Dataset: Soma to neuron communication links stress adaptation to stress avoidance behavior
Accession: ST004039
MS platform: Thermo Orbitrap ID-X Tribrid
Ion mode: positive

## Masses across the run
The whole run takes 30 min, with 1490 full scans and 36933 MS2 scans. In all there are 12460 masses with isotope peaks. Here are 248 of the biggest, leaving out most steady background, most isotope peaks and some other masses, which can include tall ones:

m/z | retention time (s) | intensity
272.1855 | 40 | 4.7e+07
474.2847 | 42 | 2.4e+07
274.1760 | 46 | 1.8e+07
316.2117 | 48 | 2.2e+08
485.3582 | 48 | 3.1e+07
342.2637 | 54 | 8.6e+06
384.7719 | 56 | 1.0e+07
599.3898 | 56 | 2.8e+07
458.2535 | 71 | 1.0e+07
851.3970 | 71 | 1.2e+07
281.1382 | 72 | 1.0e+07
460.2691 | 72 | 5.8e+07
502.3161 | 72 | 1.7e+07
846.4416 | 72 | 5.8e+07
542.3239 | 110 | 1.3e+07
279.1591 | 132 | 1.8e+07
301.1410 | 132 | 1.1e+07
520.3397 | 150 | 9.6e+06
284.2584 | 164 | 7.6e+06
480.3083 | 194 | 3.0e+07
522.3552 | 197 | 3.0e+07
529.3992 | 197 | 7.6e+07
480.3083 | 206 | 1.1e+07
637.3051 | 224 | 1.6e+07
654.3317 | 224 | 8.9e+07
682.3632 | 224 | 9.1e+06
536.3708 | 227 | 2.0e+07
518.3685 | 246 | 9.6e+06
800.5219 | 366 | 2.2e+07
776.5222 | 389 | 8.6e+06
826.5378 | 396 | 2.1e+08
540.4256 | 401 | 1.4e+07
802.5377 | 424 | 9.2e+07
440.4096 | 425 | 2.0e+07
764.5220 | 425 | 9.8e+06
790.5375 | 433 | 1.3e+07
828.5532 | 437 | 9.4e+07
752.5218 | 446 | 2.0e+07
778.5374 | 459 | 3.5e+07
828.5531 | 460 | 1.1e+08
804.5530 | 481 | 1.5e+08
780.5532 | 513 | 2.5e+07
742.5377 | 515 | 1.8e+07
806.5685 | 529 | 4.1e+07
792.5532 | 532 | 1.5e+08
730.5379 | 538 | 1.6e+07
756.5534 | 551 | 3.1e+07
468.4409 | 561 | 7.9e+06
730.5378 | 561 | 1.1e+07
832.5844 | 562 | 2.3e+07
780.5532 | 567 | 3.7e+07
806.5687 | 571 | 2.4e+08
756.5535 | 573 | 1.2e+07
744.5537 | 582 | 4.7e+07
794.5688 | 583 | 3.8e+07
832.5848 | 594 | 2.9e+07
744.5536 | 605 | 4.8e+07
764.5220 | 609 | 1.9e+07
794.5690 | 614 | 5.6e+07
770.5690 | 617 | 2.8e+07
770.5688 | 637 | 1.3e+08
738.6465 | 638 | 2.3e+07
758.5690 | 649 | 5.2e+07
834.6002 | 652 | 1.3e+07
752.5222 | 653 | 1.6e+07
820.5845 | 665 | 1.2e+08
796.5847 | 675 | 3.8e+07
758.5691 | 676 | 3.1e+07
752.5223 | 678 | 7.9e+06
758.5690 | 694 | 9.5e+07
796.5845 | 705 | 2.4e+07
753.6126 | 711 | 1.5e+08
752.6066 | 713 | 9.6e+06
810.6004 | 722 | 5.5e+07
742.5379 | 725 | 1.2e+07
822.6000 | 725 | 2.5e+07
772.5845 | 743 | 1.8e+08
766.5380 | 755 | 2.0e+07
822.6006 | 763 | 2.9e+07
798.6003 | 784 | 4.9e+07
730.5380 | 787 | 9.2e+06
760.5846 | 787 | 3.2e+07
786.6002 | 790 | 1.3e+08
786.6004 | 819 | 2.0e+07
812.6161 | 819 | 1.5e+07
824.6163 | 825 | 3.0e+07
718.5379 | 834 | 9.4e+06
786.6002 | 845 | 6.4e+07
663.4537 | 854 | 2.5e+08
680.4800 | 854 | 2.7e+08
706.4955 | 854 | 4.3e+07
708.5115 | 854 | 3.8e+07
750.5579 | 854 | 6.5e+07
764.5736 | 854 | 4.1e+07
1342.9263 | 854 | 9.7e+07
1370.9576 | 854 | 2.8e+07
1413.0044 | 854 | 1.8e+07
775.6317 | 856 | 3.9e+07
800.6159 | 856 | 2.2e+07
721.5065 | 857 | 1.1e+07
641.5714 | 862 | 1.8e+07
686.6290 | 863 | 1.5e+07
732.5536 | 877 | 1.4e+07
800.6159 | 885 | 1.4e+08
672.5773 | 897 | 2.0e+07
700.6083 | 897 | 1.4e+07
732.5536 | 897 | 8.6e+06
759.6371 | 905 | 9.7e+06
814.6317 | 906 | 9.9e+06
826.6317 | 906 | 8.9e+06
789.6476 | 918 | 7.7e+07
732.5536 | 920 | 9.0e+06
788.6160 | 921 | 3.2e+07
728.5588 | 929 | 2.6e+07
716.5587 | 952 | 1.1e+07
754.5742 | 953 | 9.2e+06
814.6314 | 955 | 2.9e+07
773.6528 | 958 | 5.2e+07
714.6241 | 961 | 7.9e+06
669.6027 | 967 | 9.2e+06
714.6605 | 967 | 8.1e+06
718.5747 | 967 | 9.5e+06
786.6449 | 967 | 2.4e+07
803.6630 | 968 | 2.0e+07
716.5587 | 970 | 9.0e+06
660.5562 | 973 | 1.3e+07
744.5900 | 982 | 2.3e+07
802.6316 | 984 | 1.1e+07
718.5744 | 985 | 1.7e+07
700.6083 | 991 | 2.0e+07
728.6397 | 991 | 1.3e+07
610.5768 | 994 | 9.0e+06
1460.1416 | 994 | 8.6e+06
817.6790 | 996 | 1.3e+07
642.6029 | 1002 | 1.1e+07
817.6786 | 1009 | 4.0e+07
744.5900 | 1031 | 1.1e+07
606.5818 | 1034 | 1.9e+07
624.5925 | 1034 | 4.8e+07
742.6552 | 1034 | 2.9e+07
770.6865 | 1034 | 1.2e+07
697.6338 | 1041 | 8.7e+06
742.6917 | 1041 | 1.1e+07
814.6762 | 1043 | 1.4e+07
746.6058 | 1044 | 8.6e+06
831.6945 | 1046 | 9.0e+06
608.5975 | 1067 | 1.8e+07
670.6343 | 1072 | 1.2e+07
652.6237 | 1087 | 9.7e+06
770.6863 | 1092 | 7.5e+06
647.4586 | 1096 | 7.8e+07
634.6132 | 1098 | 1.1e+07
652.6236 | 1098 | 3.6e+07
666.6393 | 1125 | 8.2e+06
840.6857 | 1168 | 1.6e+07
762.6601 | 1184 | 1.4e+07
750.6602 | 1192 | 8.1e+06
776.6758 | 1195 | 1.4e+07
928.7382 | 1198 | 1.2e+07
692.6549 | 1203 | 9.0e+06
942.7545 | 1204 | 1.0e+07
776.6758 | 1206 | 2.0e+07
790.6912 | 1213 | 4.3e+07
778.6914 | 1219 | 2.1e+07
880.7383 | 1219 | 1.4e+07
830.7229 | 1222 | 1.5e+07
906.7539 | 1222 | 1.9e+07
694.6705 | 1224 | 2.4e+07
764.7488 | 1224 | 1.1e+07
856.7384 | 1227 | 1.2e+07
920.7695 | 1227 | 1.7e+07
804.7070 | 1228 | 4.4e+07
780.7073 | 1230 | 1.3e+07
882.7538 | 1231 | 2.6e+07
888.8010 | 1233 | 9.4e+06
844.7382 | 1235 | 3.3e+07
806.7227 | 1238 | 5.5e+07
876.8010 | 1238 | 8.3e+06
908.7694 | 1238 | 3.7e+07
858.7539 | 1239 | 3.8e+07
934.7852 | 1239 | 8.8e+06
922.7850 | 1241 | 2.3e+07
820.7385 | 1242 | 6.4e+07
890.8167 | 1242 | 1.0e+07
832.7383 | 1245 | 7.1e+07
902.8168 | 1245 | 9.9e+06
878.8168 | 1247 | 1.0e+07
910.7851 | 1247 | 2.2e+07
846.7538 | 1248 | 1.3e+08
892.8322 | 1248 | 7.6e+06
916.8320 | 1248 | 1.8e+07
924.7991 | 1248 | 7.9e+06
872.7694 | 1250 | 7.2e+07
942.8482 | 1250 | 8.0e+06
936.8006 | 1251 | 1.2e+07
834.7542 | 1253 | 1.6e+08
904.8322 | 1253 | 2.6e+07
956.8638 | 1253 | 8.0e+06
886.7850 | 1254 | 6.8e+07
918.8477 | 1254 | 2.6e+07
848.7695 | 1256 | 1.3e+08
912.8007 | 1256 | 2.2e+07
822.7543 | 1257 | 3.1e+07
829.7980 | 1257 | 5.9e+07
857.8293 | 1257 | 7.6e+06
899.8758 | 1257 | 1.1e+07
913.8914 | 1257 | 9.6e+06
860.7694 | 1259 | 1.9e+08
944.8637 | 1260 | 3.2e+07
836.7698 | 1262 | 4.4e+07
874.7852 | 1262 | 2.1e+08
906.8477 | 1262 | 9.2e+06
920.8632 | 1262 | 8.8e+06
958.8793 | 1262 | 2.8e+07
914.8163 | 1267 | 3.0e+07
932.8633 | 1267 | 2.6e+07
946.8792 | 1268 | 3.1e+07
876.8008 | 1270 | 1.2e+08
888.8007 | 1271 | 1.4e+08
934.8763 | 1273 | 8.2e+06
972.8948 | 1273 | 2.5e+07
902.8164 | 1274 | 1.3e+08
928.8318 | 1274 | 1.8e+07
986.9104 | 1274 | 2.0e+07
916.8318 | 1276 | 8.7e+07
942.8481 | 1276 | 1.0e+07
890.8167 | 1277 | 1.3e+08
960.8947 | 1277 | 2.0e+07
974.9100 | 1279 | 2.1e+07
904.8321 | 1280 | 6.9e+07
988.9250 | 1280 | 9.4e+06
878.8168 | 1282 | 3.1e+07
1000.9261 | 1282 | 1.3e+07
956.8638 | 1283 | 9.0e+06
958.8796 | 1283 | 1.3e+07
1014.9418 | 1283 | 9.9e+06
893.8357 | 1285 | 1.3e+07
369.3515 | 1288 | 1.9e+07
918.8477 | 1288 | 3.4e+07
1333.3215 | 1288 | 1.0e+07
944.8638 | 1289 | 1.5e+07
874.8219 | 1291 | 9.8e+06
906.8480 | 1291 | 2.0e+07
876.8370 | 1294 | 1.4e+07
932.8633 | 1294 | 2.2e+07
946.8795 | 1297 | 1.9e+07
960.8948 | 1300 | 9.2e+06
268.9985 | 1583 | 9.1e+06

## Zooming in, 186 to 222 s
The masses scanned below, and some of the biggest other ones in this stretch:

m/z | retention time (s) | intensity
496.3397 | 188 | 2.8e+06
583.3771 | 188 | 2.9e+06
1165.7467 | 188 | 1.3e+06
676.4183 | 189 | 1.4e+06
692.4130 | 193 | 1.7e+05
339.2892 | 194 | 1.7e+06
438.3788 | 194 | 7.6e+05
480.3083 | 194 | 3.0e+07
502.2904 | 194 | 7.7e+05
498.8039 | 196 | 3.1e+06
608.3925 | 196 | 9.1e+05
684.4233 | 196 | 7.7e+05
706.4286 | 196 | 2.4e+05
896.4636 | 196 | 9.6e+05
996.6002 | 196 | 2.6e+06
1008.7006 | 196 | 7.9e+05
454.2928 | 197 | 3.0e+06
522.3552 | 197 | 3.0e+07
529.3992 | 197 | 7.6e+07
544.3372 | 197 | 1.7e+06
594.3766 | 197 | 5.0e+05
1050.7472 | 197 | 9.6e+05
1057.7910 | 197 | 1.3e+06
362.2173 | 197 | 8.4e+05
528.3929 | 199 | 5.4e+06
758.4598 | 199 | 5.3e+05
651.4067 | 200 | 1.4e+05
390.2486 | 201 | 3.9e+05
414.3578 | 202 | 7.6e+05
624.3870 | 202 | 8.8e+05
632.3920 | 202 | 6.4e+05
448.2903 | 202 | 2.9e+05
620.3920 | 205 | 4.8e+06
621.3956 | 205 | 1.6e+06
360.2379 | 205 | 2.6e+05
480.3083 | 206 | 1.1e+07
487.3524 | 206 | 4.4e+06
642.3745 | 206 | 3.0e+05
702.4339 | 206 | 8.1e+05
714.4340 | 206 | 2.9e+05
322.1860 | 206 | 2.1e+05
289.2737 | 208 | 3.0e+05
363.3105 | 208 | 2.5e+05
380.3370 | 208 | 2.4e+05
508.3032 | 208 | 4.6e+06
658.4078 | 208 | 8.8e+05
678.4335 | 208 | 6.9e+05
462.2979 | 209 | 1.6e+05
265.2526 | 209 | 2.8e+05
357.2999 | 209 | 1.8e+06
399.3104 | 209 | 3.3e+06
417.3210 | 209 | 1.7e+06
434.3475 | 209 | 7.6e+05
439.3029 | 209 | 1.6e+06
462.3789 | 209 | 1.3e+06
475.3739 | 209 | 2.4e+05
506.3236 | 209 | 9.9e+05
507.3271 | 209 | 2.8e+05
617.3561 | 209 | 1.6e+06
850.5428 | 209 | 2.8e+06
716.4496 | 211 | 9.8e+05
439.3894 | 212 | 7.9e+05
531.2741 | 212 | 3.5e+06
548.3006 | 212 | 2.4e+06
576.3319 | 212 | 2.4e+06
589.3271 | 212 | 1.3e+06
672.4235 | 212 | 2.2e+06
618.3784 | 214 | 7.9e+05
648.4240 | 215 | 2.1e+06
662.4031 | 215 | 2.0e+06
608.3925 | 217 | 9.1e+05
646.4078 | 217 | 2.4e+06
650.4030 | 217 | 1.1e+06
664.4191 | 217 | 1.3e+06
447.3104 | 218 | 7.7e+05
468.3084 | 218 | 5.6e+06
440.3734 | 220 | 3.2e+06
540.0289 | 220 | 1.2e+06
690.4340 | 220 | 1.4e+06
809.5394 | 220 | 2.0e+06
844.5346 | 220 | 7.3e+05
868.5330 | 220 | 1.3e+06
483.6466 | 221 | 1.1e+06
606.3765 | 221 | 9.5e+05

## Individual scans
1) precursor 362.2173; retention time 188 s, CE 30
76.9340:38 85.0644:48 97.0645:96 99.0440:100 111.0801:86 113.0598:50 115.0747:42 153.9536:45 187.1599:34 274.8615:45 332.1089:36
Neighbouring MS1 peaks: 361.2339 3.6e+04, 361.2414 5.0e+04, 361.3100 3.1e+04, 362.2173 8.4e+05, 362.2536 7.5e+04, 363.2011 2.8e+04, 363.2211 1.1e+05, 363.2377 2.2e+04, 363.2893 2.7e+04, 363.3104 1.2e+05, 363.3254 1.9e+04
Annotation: Best ion formula, uncertain: C17H32NO7+. Estimated probability 0.55.
Fragment ions:
m/z 85.0644 C5H9O+
m/z 97.0645 C6H9O+
m/z 99.0440 C5H7O2+
m/z 111.0801 C7H11O+
m/z 113.0598 C6H9O2+
m/z 115.0747 C6H11O2+
Possible structures for C17H28O7 [M+NH4]+ (probability):
[6-oxo-6-(2-prop-2-enoyloxyethoxy)hexyl] 6-hydroxyhexanoate, C=CC(=O)OCCOC(=O)CCCCCOC(=O)CCCCCO: 0.22
none of these: 0.78

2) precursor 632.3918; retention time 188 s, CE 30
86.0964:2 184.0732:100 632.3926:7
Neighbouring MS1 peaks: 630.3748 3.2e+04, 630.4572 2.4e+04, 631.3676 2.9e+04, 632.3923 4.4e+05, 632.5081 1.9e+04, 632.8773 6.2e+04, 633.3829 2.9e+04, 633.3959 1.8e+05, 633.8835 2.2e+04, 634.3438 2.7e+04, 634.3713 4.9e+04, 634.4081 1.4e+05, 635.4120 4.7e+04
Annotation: A weak lead: PC 24:3;O, C32H58NO9P, [M+H]+. Estimated probability 0.84.
Fragment ions:
m/z 184.0732 C5H15NO4P+
m/z 632.3926 C32H59NO9P+ (precursor)

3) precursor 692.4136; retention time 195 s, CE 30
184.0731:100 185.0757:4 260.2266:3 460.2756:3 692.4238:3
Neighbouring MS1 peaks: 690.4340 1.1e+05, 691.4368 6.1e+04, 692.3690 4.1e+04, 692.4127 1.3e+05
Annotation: Best ion formula, uncertain: C34H63NO11P+. This ion alone may not settle the call. Estimated probability 0.75.
Fragment ions:
m/z 184.0731 C5H15NO4P+

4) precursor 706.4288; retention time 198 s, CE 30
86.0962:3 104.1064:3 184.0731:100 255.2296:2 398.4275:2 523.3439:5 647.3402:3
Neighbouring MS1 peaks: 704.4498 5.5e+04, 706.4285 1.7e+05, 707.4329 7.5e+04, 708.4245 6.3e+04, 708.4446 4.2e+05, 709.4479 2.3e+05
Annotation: Best ion formula, uncertain: C35H65NO11P+. This ion alone may not settle the call. Estimated probability 0.60.
Fragment ions:
m/z 184.0731 C5H15NO4P+

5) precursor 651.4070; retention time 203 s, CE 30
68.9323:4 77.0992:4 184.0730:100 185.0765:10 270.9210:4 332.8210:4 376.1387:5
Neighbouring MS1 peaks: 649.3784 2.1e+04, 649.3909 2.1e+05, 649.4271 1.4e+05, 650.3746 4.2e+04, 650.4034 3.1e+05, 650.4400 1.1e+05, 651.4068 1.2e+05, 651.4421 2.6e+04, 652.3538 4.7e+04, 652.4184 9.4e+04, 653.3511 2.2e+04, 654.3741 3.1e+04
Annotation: Best ion formula, uncertain: C32H61NO10P+. The selected precursor is its M+1 isotope peak. Estimated probability 0.77.

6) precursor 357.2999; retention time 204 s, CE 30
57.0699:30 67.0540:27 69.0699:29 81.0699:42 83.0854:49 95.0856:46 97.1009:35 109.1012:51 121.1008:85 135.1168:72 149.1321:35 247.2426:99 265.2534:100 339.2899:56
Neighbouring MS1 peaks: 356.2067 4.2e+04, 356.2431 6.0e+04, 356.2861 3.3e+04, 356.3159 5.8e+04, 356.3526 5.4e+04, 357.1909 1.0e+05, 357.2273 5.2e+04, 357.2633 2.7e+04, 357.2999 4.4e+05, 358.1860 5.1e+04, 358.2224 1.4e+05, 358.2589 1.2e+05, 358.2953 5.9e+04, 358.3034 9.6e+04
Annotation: The ion is C21H41O4+. Estimated probability 1.00.
Fragment ions:
m/z 57.0699 C4H9+
m/z 67.0540 C5H7+
m/z 69.0699 C5H9+
m/z 81.0699 C6H9+
m/z 83.0854 C6H11+
m/z 95.0856 C7H11+
m/z 97.1009 C7H13+
m/z 109.1012 C8H13+
m/z 121.1008 C9H13+
m/z 135.1168 C10H15+
m/z 149.1321 C11H17+
m/z 247.2426 C18H31+

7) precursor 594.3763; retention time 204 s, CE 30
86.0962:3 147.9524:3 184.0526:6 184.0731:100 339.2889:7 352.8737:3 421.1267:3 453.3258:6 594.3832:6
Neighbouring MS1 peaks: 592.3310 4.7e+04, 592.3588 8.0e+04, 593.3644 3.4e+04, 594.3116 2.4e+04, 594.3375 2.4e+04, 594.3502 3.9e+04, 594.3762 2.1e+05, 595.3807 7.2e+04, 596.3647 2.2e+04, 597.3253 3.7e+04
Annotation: Likely formula C29H56NO9P ([M+H]+, ion C29H57NO9P+). Estimated probability 0.70.
Fragment ions:
m/z 184.0731 C5H15NO4P+
m/z 339.2889 C21H39O3+

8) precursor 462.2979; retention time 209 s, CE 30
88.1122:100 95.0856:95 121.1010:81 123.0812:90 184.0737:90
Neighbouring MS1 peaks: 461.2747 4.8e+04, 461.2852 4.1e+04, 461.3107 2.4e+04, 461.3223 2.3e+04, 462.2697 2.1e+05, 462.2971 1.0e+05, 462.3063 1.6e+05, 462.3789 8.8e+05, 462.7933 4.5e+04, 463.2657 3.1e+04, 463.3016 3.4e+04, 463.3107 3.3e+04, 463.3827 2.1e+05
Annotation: Best ion formula, uncertain: C23H45NO6P+. This ion alone may not settle the call. Estimated probability 0.81. The spectrum may be mixed.
Fragment ions:
m/z 88.1122 C5H14N+
m/z 95.0856 C7H11+
m/z 121.1010 C9H13+
m/z 123.0812 C8H11O+
m/z 184.0737 C5H15NO4P+

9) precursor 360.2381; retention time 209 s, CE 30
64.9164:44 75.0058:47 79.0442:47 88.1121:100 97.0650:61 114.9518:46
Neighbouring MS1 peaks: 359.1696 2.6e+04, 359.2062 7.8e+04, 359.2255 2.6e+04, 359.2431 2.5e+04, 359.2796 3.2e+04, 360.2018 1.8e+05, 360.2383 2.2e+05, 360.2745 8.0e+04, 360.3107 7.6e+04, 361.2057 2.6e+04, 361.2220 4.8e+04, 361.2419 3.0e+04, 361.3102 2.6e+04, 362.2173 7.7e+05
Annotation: Best ion formula, uncertain: C18H34NO6+. This scan alone may not settle the call. Much of the strong signal is not assigned to this ion. The spectrum may be mixed.

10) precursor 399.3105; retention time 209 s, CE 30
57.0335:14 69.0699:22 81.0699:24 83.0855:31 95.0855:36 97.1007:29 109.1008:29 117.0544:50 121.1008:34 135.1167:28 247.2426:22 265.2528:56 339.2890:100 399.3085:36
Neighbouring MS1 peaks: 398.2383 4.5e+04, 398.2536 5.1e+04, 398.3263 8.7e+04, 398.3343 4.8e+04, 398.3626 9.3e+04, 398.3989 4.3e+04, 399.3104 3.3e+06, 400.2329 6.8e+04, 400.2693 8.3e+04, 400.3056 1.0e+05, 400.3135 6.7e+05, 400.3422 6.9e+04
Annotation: Best ion formula, uncertain: C23H43O5+.
Fragment ions:
m/z 57.0335 C3H5O+
m/z 69.0699 C5H9+
m/z 81.0699 C6H9+
m/z 83.0855 C6H11+
m/z 95.0855 C7H11+
m/z 97.1007 C7H13+
m/z 109.1008 C8H13+
m/z 117.0544 C5H9O3+
m/z 121.1008 C9H13+
m/z 135.1167 C10H15+
m/z 247.2426 C18H31+ loss of C5H12O5
m/z 265.2528 C18H33O+ loss of C5H10O4
m/z 339.2890 C21H39O3+ loss of C2H4O2
m/z 399.3085 C23H43O5+ (precursor)

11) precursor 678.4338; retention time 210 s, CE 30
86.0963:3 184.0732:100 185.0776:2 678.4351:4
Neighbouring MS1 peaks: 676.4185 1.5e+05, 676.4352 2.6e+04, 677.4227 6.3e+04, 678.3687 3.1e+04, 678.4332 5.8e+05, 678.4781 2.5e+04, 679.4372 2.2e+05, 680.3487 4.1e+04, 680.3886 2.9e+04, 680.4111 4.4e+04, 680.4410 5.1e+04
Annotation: A weak lead: PC 26:2;O2, C34H64NO10P, [M+H]+. Estimated probability 0.70.
Fragment ions:
m/z 184.0732 C5H15NO4P+
m/z 678.4351 C34H65NO10P+ (precursor)

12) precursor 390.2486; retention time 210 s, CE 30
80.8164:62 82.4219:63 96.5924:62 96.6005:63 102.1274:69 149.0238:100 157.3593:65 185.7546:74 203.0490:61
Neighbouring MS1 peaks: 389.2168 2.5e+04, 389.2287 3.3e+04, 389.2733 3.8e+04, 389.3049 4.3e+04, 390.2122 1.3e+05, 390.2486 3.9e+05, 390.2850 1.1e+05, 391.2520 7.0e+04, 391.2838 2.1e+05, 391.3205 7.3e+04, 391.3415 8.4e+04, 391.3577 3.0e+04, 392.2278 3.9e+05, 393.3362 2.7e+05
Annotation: Best ion formula, uncertain: C19H36NO7+. This scan alone may not settle the call. Much of the strong signal is not assigned to this ion.

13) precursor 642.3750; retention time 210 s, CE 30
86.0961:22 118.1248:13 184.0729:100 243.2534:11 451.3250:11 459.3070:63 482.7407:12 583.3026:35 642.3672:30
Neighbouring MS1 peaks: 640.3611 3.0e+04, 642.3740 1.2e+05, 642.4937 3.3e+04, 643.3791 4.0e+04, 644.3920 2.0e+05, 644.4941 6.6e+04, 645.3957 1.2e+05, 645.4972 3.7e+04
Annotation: Best ion formula, uncertain: C31H58NNaO9P+. Estimated probability 0.88.
Fragment ions:
m/z 86.0961 C5H12N+
m/z 642.3672 C31H58NNaO9P+ (precursor)

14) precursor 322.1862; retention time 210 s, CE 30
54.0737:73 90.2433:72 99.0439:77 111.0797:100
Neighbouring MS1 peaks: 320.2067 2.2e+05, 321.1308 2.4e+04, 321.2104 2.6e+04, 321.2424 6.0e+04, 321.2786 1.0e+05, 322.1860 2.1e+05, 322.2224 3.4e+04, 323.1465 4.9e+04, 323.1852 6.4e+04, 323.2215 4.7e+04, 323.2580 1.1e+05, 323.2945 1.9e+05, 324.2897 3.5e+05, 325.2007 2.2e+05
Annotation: The ion is C14H28NO7+. This scan alone may not settle the call. Estimated probability 0.95.
Fragment ions:
m/z 99.0439 C5H7O2+
m/z 111.0797 C7H11O+

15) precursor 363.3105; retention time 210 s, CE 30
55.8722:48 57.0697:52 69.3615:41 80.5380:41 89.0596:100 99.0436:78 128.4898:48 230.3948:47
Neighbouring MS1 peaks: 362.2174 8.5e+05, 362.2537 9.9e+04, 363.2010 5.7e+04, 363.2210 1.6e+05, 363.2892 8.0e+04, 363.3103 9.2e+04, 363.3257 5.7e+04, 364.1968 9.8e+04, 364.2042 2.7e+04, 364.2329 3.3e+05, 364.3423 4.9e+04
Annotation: The ion is C20H43O5+. Estimated probability 0.93. Class: Organooxygen compounds. The spectrum may be mixed.
Fragment ions:
m/z 57.0697 C4H9+
m/z 99.0436 C5H7O2+
Possible structures for C20H42O5 [M+H]+ (probability):
3,6,9,12-Tetraoxatetracosan-1-ol, CCCCCCCCCCCCOCCOCCOCCOCCO: 0.28
4-butoxy-3-[(1R,2S)-1,3-dibutoxy-2-methylpropoxy]butan-2-ol, CCCCOCC(C)C(OCCCC)OC(COCCCC)C(C)O: 0.04
2-[2-[2-[2-(2-methylundecoxy)ethoxy]ethoxy]ethoxy]ethanol, CCCCCCCCCC(C)COCCOCCOCCOCCO: 0.04
none of these: 0.64

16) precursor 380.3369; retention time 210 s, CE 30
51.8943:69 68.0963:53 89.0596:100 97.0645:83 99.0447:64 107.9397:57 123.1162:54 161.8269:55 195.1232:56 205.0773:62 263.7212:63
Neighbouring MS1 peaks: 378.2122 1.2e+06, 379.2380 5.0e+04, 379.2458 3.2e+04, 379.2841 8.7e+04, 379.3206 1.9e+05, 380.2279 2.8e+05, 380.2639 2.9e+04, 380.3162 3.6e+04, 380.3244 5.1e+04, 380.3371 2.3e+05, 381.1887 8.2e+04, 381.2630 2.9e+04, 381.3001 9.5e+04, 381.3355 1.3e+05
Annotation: [M+NH4]+ of C20H42O5; a weak lead is 3,6,9,12-Tetraoxatetracosan-1-ol, CCCCCCCCCCCCOCCOCCOCCOCCO or something close to it. Much of the strong signal is not assigned to this ion. The spectrum may be mixed.

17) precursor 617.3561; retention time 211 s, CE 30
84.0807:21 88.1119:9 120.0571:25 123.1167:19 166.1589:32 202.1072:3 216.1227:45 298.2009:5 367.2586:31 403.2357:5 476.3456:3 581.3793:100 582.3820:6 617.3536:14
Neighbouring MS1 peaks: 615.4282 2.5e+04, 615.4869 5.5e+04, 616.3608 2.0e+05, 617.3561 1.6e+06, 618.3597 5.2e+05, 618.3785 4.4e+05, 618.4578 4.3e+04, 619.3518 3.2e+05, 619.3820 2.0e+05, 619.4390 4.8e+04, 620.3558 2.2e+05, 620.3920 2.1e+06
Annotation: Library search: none. No formula scored well. Losses from the precursor: HCl to 581.3793. By mass alone: 166.1589 C11H20N+, 123.1167 C9H15+, 88.1119 C5H14N+, 84.0807 C5H10N+. Often a marker: 84.0807 (lysine or pipecolate immonium); isomers are possible.

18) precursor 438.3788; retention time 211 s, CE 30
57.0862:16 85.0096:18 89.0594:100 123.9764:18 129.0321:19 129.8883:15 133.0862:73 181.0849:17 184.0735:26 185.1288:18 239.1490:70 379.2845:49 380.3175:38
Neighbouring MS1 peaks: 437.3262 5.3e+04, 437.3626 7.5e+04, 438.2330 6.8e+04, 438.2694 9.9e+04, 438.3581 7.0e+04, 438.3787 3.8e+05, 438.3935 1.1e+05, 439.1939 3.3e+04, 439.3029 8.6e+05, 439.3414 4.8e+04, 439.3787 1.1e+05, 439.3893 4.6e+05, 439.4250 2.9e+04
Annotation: Best ion formula, uncertain: C23H52NO6+. This scan alone may not settle the call. Estimated probability 0.72.
Fragment ions:
m/z 239.1490 C10H23O6+ loss of C13H29N
Possible structures for C23H48O6 [M+NH4]+ (probability):
2-[2-[2-[2-(2-tridecoxyethoxy)ethoxy]ethoxy]ethoxy]ethanol, CCCCCCCCCCCCCOCCOCCOCCOCCOCCO: 0.24
none of these: 0.76

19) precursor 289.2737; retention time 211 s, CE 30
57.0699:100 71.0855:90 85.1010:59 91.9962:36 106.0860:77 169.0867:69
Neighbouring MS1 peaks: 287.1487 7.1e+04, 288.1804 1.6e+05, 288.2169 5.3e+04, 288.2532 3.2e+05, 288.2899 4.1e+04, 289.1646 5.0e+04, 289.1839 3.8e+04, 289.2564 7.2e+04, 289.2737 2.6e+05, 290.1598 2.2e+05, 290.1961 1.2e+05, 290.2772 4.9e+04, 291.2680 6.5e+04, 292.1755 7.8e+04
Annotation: Best ion formula, uncertain: C17H37O3+. Estimated probability 0.72.
Fragment ions:
m/z 57.0699 C4H9+
m/z 71.0855 C5H11+
m/z 85.1010 C6H13+

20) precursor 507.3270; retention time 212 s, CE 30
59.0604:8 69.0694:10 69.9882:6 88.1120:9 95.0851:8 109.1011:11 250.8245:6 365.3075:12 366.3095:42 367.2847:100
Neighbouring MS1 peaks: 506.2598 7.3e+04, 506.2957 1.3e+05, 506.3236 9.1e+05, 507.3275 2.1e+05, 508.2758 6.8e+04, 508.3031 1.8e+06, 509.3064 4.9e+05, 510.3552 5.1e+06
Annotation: The ion is C25H49NO7P+. The selected precursor is its M+1 isotope peak. Estimated probability 0.96.

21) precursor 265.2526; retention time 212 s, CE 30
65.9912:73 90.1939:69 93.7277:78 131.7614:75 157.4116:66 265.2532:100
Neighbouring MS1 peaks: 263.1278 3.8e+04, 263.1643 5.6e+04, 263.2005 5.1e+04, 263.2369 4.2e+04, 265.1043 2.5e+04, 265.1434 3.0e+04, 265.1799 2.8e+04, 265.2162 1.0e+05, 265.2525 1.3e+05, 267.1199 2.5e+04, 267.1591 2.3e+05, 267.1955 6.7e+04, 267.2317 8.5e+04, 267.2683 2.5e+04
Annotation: Appears at about the same time as scan 10, which has this ion among its fragments, so it may be a piece broken off in the ion source. Without that clue: The ion is C18H33O+. This scan alone may not settle the call. Much of the strong signal is not assigned to this ion. The spectrum may be mixed.

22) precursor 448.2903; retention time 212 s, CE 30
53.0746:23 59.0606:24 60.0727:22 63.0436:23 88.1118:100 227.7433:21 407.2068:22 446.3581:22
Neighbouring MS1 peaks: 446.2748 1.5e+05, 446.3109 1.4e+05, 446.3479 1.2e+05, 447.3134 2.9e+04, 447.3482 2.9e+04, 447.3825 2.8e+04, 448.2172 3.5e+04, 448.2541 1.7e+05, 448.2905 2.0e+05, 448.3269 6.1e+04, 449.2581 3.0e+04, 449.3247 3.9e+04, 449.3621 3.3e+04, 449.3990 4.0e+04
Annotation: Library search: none. Formula candidates: C22H42NO8+, score 0.20. By mass alone: 88.1118 C5H14N+, 63.0436 C2H7O2+, 59.0606 C2H7N2+. The spectrum may be mixed.

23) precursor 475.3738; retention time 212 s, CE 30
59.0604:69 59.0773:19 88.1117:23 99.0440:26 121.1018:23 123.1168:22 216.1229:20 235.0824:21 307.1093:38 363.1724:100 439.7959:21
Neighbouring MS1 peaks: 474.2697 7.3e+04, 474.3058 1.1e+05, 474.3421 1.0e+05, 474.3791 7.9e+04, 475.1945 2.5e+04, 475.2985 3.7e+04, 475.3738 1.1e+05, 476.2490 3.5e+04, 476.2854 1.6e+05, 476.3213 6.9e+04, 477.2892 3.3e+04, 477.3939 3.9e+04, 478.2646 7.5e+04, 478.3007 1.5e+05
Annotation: Best ion formula, uncertain: C25H51N2O6+. This ion alone may not settle the call.

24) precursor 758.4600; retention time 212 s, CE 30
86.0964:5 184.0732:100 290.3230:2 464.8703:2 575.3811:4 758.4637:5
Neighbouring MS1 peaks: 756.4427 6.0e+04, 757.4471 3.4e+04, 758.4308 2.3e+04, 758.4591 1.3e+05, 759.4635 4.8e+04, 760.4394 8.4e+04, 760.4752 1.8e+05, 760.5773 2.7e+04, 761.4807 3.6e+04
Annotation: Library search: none. Formula candidates: C39H69NO11P+, score 0.61. If right, neutral C39H68NO11P, [M+H]+. If C39H69NO11P+: fragments: 184.0732 C5H15NO4P+, 86.0964 C5H12N+.

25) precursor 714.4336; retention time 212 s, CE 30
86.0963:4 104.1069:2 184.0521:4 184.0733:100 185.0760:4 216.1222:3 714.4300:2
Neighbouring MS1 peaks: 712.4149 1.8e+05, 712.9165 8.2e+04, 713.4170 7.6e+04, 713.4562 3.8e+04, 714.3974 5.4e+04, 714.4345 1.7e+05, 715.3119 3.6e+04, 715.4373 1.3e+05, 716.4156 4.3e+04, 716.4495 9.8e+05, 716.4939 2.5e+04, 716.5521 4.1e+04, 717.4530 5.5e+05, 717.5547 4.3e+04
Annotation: A weak lead: PS 31:4, C37H64NO10P, [M+H]+. This scan alone may not settle the call. Estimated probability 0.67.
Fragment ions:
m/z 184.0733 C5H15NO4P+
m/z 714.4300 C37H65NO10P+ (precursor)

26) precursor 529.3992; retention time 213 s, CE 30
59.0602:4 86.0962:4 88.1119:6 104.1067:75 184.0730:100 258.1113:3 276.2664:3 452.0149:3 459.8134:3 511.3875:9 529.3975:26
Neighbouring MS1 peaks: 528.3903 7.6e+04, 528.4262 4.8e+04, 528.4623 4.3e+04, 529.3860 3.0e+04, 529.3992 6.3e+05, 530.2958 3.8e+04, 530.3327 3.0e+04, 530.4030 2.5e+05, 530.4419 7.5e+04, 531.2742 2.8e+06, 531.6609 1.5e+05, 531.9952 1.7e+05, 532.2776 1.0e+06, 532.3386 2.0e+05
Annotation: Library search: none. Formula candidates: C32H53N2O4+, score 0.87. If right, neutral C32H52N2O4, [M+H]+. If C32H53N2O4+: assigned product ions: 511.3875 C32H51N2O3+, 104.1067 C5H14NO+, 88.1119 C5H14N+, 86.0962 C5H12N+, 59.0602 C2H7N2+.

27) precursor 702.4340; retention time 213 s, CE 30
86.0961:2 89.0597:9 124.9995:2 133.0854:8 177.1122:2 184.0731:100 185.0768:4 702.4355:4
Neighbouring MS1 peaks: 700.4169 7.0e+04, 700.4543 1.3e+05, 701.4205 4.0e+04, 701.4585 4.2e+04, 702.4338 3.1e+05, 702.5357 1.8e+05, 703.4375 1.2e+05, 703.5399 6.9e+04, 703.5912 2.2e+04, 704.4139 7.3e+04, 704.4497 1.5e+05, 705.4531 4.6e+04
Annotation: A weak lead: PS 30:3, C36H64NO10P, [M+H]+. Estimated probability 0.54.
Fragment ions:
m/z 184.0731 C5H15NO4P+
m/z 702.4355 C36H65NO10P+ (precursor)

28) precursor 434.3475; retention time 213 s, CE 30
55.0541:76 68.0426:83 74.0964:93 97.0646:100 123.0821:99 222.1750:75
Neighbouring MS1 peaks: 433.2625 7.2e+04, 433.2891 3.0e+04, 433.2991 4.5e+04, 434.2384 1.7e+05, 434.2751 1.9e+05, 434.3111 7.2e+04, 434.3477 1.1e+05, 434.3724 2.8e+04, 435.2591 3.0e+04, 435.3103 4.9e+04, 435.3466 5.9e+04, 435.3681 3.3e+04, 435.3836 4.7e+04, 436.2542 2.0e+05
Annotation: The ion is C23H48NO6+. This scan alone may not settle the call. Estimated probability 0.97. The spectrum may be mixed.
Fragment ions:
m/z 55.0541 C4H7+
m/z 97.0646 C6H9O+

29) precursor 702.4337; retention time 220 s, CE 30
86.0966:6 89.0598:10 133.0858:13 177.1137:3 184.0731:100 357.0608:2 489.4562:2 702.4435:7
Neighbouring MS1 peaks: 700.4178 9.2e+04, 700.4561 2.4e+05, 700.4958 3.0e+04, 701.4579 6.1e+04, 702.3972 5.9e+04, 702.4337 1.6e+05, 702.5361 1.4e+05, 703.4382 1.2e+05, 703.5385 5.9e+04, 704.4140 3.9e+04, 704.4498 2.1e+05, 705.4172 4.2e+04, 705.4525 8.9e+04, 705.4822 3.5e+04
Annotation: Best ion formula, uncertain: C34H66NNaO10P+. This ion alone may not settle the call. Estimated probability 0.56. The spectrum may be mixed.
Fragment ions:
m/z 86.0966 C5H12N+

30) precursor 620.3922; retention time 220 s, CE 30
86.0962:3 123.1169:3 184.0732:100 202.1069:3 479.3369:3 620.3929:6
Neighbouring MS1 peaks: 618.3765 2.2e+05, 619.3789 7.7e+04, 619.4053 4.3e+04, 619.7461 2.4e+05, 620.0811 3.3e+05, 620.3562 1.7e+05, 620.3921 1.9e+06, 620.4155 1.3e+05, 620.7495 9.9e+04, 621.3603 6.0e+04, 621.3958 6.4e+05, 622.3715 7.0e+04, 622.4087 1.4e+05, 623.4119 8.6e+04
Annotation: Best ion formula, uncertain: C31H59NO9P+.
Fragment ions:
m/z 184.0732 C5H15NO4P+
m/z 620.3929 C31H59NO9P+ (precursor)

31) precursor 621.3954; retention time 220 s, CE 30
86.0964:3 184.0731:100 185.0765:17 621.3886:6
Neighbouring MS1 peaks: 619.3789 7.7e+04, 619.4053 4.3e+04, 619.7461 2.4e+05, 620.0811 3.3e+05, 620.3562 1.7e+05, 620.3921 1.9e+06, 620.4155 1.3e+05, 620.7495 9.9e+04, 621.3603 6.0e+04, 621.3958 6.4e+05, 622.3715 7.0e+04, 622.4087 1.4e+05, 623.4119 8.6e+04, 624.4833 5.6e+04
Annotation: The ion is C31H59NO9P+. The selected precursor is its M+1 isotope peak. Estimated probability 0.96.

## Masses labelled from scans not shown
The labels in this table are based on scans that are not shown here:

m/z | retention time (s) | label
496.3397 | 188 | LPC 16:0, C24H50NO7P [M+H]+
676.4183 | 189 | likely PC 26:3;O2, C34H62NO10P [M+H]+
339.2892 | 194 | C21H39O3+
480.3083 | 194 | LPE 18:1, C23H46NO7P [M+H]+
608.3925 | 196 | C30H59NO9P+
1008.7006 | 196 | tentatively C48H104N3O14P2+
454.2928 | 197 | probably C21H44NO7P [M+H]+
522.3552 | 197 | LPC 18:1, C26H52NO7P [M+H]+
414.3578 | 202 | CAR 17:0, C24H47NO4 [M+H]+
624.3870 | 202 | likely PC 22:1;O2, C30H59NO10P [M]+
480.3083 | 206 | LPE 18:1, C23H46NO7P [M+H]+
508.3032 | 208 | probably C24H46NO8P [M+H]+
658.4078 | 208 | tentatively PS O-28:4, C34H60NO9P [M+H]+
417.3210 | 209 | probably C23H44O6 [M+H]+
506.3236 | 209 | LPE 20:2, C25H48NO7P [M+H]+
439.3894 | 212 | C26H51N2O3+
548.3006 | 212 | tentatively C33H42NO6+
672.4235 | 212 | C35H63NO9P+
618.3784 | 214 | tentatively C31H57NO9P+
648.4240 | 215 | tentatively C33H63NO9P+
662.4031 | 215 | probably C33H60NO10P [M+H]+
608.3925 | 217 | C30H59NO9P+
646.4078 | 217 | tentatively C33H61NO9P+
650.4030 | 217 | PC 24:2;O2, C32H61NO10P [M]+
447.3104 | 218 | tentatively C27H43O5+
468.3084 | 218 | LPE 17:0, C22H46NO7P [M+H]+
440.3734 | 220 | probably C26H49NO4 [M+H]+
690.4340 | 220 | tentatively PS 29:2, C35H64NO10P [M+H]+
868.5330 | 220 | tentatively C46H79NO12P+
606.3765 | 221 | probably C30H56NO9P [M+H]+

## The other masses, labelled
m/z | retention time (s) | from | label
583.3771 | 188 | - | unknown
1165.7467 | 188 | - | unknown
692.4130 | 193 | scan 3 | tentatively C34H63NO11P+
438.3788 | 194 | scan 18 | tentatively C23H52NO6+
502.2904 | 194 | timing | probably [M+Na]+ of the molecule that gives 480.3083 (LPE 18:1)
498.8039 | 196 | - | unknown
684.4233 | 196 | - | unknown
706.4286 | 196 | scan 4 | tentatively C35H65NO11P+
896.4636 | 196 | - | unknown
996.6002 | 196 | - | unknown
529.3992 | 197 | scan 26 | unknown
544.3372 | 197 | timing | probably [M+Na]+ of the molecule that gives 522.3552 (LPC 18:1)
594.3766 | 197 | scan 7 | probably C29H56NO9P [M+H]+
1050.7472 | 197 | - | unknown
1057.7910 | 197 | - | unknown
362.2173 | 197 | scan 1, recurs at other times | tentatively C17H32NO7+ (perhaps background, or a peak's tail)
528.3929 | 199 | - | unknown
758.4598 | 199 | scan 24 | unknown
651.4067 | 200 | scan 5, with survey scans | probably an isotope peak of 650.4033
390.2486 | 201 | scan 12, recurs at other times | tentatively C19H36NO7+ (the spectrum may be mixed) (perhaps background, or a peak's tail)
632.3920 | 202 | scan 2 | tentatively PC 24:3;O, C32H58NO9P [M+H]+
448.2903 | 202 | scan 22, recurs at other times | unknown (perhaps background, or a peak's tail)
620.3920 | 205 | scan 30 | tentatively C31H59NO9P+
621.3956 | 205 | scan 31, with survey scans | probably an isotope peak of 620.3920
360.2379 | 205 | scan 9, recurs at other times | tentatively C18H34NO6+ (the spectrum may be mixed) (perhaps background, or a peak's tail)
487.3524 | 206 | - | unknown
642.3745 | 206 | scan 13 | tentatively C31H58NNaO9P+
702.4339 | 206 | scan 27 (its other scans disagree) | tentatively PS 30:3, C36H64NO10P [M+H]+
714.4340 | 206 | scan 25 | tentatively PS 31:4, C37H64NO10P [M+H]+
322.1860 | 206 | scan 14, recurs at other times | probably C14H28NO7+ (perhaps background, or a peak's tail)
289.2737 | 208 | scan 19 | tentatively C17H37O3+
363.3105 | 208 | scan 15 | C20H43O5+ (the spectrum may be mixed)
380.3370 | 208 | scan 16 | tentatively 3,6,9,12-Tetraoxatetracosan-1-ol or an isomer, C20H42O5 [M+NH4]+ (the spectrum may be mixed), usually a lab contaminant
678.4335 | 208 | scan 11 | tentatively PC 26:2;O2, C34H64NO10P [M+H]+
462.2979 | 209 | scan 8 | tentatively C23H45NO6P+ (the spectrum may be mixed)
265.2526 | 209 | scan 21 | probably C18H33O+ (the spectrum may be mixed)
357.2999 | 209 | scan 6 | C21H41O4+
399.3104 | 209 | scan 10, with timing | probably [M+H-H2O]+ of the molecule that gives 417.3210 (C23H44O6)
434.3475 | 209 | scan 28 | probably C23H48NO6+ (the spectrum may be mixed)
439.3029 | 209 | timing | probably [M+Na]+ of the molecule that gives 417.3210 (C23H44O6)
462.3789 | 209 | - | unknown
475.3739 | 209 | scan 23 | tentatively C25H51N2O6+
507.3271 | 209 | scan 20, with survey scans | probably an isotope peak of 506.3236
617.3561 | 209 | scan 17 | unknown
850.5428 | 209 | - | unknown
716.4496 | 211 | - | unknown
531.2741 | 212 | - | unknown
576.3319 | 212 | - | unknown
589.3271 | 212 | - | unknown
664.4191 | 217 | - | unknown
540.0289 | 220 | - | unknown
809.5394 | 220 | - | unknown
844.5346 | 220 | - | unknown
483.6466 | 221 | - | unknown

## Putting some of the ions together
- At 194 s, 2 masses probably come from one molecule, LPE 18:1 (C23H46NO7P): 480.3083 [M+H]+ and 502.2904 [M+Na]+.
- At 197 s, 2 masses probably come from one molecule, LPC 18:1 (C26H52NO7P): 522.3552 [M+H]+ and 544.3372 [M+Na]+.
- At 209 s, 3 masses probably come from one molecule, C23H44O6: 417.3210 [M+H]+, 439.3029 [M+Na]+ and 399.3104 [M+H-H2O]+.